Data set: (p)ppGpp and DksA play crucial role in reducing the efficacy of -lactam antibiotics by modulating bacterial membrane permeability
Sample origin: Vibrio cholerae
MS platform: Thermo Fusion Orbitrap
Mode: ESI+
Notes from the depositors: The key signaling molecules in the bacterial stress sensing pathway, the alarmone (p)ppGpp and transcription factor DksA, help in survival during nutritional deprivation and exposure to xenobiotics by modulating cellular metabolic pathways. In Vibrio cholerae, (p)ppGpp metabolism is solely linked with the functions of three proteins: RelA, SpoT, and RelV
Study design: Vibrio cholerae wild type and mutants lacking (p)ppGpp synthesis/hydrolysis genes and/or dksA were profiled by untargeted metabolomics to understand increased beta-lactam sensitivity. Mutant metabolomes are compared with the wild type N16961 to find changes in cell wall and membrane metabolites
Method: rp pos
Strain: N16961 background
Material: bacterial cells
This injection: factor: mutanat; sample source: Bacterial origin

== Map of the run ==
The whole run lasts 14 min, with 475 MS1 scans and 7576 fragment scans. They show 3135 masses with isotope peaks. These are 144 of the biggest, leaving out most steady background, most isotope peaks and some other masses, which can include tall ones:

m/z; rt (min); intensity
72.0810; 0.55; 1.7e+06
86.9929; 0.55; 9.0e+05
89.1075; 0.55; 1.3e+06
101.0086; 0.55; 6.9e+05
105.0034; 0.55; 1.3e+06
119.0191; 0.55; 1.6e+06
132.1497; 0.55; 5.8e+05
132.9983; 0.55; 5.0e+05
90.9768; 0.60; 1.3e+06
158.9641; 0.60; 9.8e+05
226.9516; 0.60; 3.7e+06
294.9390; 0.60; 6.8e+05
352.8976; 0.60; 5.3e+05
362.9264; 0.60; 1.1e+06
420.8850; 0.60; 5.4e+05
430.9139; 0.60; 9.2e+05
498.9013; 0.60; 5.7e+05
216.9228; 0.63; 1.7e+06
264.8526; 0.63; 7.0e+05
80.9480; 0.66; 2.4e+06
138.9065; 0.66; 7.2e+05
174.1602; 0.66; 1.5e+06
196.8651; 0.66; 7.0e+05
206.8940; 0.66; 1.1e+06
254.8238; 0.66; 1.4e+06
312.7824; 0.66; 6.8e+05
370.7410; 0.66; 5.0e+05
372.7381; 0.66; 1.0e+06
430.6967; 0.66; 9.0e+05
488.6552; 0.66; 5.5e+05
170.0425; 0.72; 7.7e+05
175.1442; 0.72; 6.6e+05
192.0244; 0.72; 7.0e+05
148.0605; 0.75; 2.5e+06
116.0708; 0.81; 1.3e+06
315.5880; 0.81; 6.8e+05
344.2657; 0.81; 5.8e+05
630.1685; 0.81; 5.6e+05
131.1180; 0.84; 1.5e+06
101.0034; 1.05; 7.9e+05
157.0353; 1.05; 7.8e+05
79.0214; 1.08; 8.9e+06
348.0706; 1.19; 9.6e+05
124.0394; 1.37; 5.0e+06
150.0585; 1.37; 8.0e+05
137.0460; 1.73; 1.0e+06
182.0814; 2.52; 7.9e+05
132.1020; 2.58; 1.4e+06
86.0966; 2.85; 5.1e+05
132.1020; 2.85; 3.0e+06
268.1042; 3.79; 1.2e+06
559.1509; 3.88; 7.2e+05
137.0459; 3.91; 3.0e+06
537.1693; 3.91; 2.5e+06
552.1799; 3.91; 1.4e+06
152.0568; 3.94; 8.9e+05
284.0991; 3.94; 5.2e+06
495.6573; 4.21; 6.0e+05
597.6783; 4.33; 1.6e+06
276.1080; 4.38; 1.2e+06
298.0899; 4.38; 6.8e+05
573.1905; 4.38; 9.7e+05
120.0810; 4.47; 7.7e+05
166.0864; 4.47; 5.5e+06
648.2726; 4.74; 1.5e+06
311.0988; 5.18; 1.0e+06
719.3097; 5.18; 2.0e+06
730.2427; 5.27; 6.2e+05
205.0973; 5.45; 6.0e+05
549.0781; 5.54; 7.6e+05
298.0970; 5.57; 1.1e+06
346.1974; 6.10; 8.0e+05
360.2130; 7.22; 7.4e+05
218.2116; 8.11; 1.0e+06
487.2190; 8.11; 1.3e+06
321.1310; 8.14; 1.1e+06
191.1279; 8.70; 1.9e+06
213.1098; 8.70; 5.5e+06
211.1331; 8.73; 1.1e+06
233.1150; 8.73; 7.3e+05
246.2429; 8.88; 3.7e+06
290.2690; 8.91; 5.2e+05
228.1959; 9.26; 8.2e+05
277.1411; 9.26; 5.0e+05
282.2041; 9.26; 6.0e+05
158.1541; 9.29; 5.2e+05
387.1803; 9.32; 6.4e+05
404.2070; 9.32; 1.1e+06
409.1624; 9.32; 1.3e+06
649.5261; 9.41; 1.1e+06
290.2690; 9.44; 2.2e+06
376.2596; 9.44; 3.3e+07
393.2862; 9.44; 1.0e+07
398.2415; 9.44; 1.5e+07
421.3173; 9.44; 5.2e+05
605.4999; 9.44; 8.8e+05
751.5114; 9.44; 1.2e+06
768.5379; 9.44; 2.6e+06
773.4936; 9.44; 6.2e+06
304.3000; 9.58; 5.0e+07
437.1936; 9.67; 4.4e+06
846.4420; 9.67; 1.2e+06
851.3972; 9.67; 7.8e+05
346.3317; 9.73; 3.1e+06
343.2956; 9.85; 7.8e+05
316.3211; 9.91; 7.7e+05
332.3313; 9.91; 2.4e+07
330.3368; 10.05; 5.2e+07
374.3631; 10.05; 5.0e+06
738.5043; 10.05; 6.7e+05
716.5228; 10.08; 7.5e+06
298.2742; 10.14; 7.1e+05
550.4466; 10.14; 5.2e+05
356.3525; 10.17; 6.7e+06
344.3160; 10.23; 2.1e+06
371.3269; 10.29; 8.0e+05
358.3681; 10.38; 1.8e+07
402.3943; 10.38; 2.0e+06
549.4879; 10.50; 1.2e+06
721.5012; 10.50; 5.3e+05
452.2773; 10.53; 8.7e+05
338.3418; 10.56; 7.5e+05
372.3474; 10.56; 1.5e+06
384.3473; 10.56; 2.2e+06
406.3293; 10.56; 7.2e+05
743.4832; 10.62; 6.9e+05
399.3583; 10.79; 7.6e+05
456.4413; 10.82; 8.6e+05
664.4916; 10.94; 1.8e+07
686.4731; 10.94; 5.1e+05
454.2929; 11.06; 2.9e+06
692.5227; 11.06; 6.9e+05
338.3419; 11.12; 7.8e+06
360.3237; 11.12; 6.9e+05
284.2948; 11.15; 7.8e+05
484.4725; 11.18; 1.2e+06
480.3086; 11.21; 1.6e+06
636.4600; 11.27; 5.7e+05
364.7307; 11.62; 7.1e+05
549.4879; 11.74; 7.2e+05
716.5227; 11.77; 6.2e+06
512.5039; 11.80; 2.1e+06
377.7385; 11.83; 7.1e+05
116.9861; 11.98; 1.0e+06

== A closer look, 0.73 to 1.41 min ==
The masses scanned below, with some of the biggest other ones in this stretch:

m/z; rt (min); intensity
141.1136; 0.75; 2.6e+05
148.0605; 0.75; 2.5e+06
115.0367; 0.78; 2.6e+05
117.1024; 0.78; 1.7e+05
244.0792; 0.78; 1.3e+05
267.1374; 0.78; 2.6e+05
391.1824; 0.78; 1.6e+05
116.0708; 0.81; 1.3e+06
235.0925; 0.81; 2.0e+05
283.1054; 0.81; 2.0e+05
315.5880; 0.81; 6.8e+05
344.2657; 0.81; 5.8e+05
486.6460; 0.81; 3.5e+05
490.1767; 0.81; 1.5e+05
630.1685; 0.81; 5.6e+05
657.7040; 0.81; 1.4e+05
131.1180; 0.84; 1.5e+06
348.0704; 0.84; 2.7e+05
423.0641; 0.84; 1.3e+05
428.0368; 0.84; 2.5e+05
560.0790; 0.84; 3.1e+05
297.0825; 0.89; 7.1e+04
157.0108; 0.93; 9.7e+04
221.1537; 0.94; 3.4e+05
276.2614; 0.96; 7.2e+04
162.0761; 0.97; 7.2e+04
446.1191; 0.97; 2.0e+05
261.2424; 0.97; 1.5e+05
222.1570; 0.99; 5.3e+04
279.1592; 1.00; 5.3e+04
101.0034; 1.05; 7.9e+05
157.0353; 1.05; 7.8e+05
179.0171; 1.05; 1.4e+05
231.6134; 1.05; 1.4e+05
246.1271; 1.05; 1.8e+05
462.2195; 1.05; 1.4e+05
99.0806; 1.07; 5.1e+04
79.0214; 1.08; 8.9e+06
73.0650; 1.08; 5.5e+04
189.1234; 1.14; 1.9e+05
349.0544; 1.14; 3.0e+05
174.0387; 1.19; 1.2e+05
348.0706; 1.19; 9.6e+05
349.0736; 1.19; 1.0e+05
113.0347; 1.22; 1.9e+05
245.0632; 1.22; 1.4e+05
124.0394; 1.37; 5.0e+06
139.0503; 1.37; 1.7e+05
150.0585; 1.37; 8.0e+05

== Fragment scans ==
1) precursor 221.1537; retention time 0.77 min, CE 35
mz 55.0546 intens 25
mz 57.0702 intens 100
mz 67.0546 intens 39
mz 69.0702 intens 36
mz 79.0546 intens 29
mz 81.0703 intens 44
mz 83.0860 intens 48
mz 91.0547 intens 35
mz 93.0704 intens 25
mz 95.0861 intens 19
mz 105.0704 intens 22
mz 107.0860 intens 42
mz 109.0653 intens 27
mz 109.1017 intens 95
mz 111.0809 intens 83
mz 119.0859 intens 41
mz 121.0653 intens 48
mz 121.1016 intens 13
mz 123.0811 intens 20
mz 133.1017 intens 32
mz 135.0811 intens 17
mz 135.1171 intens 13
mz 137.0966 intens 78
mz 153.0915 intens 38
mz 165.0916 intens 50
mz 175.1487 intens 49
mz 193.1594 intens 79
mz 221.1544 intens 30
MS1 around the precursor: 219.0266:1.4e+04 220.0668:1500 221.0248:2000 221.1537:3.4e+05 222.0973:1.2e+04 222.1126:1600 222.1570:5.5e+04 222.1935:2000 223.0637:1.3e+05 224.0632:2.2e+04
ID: Composition C14H21O2+; not identified further.
Peak formulas, by exact mass: m/z 221.1544 C14H21O2+ precursor | m/z 193.1594 C13H21O+ loss of CO | m/z 175.1487 C13H19+ loss of CH2O2 | m/z 165.0916 C10H13O2+ loss of C4H8 | m/z 153.0915 C9H13O2+ loss of C5H8 | m/z 137.0966 C9H13O+ loss of C5H8O | m/z 135.1171 C10H15+ loss of C4H6O2 | m/z 135.0811 C9H11O+ loss of C5H10O | m/z 133.1017 C10H13+ loss of C4H8O2 | m/z 123.0811 C8H11O+ loss of C6H10O | m/z 121.1016 C9H13+ | m/z 121.0653 C8H9O+ | m/z 119.0859 C9H11+ | m/z 111.0809 C7H11O+ | m/z 109.1017 C8H13+ | m/z 109.0653 C7H9O+ | m/z 107.0860 C8H11+ | m/z 105.0704 C8H9+ | m/z 95.0861 C7H11+ | m/z 93.0704 C7H9+ | m/z 91.0547 C7H7+ | m/z 83.0860 C6H11+ | m/z 81.0703 C6H9+ | m/z 79.0546 C6H7+ | m/z 69.0702 C5H9+ | m/z 67.0546 C5H7+ | m/z 57.0702 C4H9+ | m/z 55.0546 C4H7+

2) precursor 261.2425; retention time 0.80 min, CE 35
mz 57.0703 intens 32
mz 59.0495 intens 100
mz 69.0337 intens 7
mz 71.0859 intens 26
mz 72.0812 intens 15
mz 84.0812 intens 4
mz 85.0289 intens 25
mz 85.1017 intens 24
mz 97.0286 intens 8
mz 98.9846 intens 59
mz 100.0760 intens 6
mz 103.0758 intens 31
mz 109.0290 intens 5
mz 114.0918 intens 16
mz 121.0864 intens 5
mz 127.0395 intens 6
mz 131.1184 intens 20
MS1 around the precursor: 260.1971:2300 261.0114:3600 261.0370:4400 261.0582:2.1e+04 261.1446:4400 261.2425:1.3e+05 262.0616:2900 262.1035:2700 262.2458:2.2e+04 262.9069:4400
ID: Tentatively 1-[2-(2-methoxyethoxy)ethoxy]decane, CCCCCCCCCCOCCOCCOC or a related isomer (C15H32O3, [M+H]+). Class: Organooxygen compounds.
Peak formulas, by exact mass: m/z 121.0864 C5H13O3+ | m/z 103.0758 C5H11O2+ | m/z 85.1017 C6H13+ | m/z 71.0859 C5H11+ | m/z 69.0337 C4H5O+ | m/z 59.0495 C3H7O+ | m/z 57.0703 C4H9+

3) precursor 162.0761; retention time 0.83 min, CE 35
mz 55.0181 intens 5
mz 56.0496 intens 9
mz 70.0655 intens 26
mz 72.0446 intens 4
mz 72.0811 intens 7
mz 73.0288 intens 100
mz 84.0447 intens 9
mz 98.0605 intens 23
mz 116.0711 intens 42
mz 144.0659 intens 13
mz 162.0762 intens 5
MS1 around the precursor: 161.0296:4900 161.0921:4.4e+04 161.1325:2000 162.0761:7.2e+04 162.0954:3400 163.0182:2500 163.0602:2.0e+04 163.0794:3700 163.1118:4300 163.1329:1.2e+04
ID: Composition C6H12NO4+; not identified further.
Peak formulas, by exact mass: m/z 162.0762 C6H12NO4+ precursor | m/z 144.0659 C6H10NO3+ loss of H2O | m/z 116.0711 C5H10NO2+ loss of CH2O2 | m/z 98.0605 C5H8NO+ loss of CH2O2 + H2O | m/z 84.0447 C4H6NO+ loss of C2H6O3 | m/z 73.0288 C3H5O2+ loss of C3H7NO2 | m/z 72.0811 C4H10N+ loss of C2H2O4 | m/z 72.0446 C3H6NO+ loss of C3H6O3 | m/z 70.0655 C4H8N+ loss of C2H4O4 | m/z 56.0496 C3H6N+ | m/z 55.0181 C3H3O+

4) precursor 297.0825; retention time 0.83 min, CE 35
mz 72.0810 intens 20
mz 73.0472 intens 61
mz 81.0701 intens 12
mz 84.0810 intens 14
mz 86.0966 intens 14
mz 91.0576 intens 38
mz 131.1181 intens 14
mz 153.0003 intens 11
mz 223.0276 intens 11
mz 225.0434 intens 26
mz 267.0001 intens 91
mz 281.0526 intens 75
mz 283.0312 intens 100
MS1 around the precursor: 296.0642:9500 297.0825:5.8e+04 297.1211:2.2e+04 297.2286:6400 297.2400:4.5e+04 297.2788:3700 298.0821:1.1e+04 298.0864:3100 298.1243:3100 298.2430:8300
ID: By mass alone: 86.0966 C5H12N+, 84.0810 C5H10N+, 81.0701 C6H9+, 72.0810 C4H10N+. The spectrum may be mixed.

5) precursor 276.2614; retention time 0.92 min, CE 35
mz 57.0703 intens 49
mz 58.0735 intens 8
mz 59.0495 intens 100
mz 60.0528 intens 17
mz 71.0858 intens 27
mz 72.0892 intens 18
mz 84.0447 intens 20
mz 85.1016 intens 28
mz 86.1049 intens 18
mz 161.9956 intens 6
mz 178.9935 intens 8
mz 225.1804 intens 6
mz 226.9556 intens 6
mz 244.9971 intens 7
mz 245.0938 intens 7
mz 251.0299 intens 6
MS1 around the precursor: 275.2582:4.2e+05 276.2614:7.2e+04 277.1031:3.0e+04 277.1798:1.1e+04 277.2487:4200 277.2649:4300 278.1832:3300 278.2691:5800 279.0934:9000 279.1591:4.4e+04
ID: Likely formula C16H34O3 ([M+H]+, ion C16H35O3+). What was isolated is the M+1 isotope of that ion.

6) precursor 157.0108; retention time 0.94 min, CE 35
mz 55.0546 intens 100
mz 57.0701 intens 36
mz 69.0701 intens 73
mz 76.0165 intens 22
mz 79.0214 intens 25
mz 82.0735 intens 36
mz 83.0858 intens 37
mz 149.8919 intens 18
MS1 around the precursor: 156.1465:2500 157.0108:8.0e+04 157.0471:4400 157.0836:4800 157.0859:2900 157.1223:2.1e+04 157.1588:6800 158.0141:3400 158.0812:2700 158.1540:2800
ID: No annotation.

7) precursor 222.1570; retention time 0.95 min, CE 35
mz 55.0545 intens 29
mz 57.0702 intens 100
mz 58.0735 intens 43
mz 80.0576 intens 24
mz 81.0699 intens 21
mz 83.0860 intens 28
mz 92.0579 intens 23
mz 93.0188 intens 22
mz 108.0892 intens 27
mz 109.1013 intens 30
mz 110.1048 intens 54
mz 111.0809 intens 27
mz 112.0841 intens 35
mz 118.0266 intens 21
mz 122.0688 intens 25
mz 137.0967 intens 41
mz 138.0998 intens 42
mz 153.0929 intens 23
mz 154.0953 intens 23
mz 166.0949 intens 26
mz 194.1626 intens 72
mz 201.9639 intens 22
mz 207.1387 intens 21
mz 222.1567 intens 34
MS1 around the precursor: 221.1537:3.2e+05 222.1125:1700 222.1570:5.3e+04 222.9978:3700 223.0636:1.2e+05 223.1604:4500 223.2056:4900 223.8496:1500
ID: Composition C14H21O2+; not identified further. What was isolated is the M+1 isotope of that ion.

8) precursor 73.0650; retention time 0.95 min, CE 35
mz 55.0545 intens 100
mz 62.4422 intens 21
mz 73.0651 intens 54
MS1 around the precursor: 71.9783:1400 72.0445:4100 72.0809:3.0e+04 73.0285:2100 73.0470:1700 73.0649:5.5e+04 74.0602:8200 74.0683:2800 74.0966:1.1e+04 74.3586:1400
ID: Composition C4H9O+; not identified further. This scan alone may not settle the call.
Peak formulas, by exact mass: m/z 73.0651 C4H9O+ precursor | m/z 55.0545 C4H7+ loss of H2O
Ranked candidates for C4H8O [M+H]+: 0.13 2-methylpropanal, CC(C)C=O | 0.06 Butanone, CCC(C)=O | 0.03 Butanal, CCCC=O | 0.78 not listed

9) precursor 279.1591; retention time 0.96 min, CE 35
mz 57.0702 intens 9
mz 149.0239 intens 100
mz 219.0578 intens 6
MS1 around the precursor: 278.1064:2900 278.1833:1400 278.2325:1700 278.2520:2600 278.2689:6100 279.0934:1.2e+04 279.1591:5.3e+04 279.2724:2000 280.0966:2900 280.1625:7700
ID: Likely formula C16H22O4 ([M+H]+, ion C16H23O4+). This scan alone may not settle the call.
Peak formulas, by exact mass: m/z 149.0239 C8H5O3+ | m/z 57.0702 C4H9+

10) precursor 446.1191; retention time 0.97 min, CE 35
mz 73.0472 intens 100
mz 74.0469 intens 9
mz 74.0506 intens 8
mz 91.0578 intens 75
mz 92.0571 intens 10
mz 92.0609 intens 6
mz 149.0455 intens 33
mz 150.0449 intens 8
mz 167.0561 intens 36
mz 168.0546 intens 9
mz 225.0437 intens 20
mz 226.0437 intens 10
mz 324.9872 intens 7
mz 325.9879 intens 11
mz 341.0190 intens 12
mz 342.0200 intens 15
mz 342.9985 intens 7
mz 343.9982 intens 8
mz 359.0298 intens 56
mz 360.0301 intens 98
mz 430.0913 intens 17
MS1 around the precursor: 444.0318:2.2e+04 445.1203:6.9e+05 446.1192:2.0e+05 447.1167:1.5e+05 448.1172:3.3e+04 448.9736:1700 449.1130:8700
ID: Reads as siloxane background ion.

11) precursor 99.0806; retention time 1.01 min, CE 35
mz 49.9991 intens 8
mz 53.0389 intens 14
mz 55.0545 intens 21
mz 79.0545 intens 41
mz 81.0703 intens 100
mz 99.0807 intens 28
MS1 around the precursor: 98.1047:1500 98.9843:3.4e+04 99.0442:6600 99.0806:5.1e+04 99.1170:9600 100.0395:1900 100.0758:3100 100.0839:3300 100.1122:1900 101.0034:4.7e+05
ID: Likely formula C6H10O ([M+H]+, ion C6H11O+).
Peak formulas, by exact mass: m/z 99.0807 C6H11O+ precursor | m/z 81.0703 C6H9+ loss of H2O | m/z 55.0545 C4H7+ loss of C2H4O | m/z 53.0389 C4H5+ loss of C2H6O
Ranked candidates for C6H10O [M+H]+: 0.21 Cyclohexanone, O=C1CCCCC1 | 0.08 3-methylcyclopentanone, CC1CCC(=O)C1 | 0.07 4-hexen-3-one, CC=CC(=O)CC | 0.64 not listed

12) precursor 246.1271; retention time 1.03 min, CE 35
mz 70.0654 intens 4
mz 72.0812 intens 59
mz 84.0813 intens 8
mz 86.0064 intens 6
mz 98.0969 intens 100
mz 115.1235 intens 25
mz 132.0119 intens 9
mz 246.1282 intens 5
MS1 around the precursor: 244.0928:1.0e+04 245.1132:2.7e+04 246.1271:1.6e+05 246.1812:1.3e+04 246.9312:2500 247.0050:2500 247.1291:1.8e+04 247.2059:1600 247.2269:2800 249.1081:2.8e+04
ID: Best ion formula, uncertain: C10H20N3O2S+.
Peak formulas, by exact mass: m/z 246.1282 C10H20N3O2S+ precursor | m/z 132.0119 C4H6NO2S+ | m/z 115.1235 C6H15N2+ | m/z 98.0969 C6H12N+ | m/z 86.0064 C3H4NS+ | m/z 84.0813 C5H10N+ | m/z 72.0812 C4H10N+ | m/z 70.0654 C4H8N+

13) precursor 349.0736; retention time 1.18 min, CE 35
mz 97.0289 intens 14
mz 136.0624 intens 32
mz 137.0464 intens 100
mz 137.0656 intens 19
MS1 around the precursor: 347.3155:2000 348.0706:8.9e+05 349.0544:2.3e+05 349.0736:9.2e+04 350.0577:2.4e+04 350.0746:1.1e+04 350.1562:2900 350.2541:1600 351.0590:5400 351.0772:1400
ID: Tentatively adenosine 5'-monophosphate, Nc1ncnc2c1ncn2C1OC(COP(=O)(O)O)C(O)C1O or a related isomer (C10H14N5O7P, [M+H]+). What was isolated is the M+1 isotope of that ion. The spectrum may be mixed.

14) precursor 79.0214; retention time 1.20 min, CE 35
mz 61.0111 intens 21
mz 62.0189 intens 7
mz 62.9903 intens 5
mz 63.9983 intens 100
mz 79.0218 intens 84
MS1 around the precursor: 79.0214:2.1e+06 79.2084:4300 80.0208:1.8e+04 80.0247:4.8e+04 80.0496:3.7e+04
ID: Likely Dimethyl sulfoxide, C[S+](C)[O-] or a close isomer (C2H6OS, [M+H]+).
Peak formulas, by exact mass: m/z 79.0218 C2H7OS+ precursor | m/z 62.9903 CH3OS+ loss of CH4 | m/z 61.0111 C2H5S+ loss of H2O
Ranked candidates for C2H6OS [M+H]+: 0.45 Dimethyl sulfoxide, C[S+](C)[O-] | 0.55 not listed

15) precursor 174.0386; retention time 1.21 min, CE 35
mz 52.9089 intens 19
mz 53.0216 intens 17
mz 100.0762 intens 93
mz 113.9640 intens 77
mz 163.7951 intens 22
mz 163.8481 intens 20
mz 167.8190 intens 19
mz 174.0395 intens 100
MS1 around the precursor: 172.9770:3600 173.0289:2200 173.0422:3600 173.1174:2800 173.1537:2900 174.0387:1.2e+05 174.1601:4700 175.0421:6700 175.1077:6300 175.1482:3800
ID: Composition C5H5N5NaO+; not identified further. This ion alone may not settle the call. Some main peaks are unassigned, so the spectrum may be mixed.

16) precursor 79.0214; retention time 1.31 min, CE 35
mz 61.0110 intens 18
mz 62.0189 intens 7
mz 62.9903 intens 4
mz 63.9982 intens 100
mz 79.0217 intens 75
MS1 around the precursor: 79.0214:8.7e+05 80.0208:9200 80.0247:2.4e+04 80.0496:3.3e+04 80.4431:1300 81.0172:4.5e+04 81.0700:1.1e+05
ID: C2H6OS, seen as [M+H]+; assigned to Dimethyl sulfoxide, C[S+](C)[O-].
Peak formulas, by exact mass: m/z 79.0217 C2H7OS+ precursor | m/z 62.9903 CH3OS+ loss of CH4 | m/z 61.0110 C2H5S+ loss of H2O
Ranked candidates for C2H6OS [M+H]+: 0.90 Dimethyl sulfoxide, C[S+](C)[O-] | 0.10 not listed

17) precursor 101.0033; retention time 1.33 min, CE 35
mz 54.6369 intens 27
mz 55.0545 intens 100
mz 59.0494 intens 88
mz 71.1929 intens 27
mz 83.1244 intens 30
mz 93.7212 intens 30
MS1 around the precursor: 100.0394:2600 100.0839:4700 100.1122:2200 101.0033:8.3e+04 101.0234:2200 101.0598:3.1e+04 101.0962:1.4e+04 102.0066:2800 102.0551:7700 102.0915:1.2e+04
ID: Elutes with scan 14, and together they fit one molecule, C2H6OS, as [M+H]+ there and [M+Na]+ here. The ion is then C2H6NaOS+.

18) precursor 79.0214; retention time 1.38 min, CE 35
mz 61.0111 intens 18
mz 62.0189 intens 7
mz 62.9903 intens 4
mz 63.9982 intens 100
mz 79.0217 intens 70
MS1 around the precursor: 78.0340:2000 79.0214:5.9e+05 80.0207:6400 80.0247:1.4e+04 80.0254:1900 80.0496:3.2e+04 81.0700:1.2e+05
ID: C2H6OS, seen as [M+H]+; assigned to Dimethyl sulfoxide, C[S+](C)[O-].
Peak formulas, by exact mass: m/z 79.0217 C2H7OS+ precursor | m/z 62.9903 CH3OS+ loss of CH4 | m/z 61.0111 C2H5S+ loss of H2O
Ranked candidates for C2H6OS [M+H]+: 0.90 Dimethyl sulfoxide, C[S+](C)[O-] | 0.10 not listed

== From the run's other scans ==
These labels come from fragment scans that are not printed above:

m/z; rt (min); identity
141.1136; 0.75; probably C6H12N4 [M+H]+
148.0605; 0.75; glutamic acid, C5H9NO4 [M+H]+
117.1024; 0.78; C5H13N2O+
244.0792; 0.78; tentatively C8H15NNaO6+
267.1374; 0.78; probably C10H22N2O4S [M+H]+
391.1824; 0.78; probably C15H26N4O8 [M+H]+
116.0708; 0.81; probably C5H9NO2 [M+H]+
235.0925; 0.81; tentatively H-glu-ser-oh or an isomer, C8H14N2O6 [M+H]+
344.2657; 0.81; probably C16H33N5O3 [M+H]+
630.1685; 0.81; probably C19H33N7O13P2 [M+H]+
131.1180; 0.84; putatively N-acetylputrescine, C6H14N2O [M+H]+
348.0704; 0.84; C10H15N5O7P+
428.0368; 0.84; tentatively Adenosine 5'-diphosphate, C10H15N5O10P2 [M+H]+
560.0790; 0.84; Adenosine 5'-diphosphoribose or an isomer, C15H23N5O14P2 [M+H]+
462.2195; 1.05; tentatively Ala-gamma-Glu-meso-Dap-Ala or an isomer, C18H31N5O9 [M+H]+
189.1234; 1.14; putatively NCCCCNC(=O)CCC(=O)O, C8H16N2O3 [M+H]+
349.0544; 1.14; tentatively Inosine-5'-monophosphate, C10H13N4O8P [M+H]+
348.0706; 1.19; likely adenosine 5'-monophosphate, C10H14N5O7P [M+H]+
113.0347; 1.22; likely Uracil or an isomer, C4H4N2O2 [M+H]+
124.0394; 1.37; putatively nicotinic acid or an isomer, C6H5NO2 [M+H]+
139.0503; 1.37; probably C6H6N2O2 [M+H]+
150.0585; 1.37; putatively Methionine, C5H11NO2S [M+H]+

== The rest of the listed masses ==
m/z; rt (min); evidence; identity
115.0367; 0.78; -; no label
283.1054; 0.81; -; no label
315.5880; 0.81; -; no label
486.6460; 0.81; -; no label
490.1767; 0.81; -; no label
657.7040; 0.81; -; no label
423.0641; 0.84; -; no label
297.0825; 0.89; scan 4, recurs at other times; no label (perhaps background, or a peak's tail)
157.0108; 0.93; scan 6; no label
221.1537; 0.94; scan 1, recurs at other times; C14H21O2+ (perhaps background, or a peak's tail)
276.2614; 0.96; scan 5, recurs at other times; perhaps an isotope peak of C16H35O3+ (perhaps background, or a peak's tail)
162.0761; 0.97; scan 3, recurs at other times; C6H12NO4+ (perhaps background, or a peak's tail)
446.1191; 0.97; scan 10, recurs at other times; probably a siloxane background ion (perhaps background, or a peak's tail)
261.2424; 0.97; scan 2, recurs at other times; tentatively 1-[2-(2-methoxyethoxy)ethoxy]decane or an isomer, C15H32O3 [M+H]+, usually a lab contaminant (perhaps background, or a peak's tail)
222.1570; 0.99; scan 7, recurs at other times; perhaps an isotope peak of C14H21O2+ (perhaps background, or a peak's tail)
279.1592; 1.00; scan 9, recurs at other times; probably C16H22O4 [M+H]+ (perhaps background, or a peak's tail)
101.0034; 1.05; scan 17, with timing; probably [M+Na]+ of the molecule that gives 79.0214 (likely Dimethyl sulfoxide or an isomer), usually a lab contaminant
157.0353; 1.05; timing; probably [2M+H]+ of the molecule that gives 79.0214 (likely Dimethyl sulfoxide or an isomer), usually a lab contaminant
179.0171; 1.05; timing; probably [2M+Na]+ of the molecule that gives 79.0214 (likely Dimethyl sulfoxide or an isomer), usually a lab contaminant
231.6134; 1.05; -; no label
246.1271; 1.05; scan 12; tentatively C10H20N3O2S+
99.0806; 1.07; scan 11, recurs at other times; probably C6H10O [M+H]+ (perhaps background, or a peak's tail)
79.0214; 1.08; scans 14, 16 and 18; likely Dimethyl sulfoxide or an isomer, C2H6OS [M+H]+, usually a lab contaminant
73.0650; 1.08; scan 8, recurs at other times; probably C4H9O+ (perhaps background, or a peak's tail)
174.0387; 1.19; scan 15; probably C5H5N5NaO+ (the spectrum may be mixed)
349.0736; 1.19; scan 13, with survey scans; probably an isotope peak of 348.0706
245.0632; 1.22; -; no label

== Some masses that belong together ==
- At 1.08 min, 4 masses probably come from one molecule, likely Dimethyl sulfoxide or an isomer (C2H6OS), usually a lab contaminant: 79.0214 [M+H]+, 101.0034 [M+Na]+, 157.0353 [2M+H]+ and 179.0171 [2M+Na]+.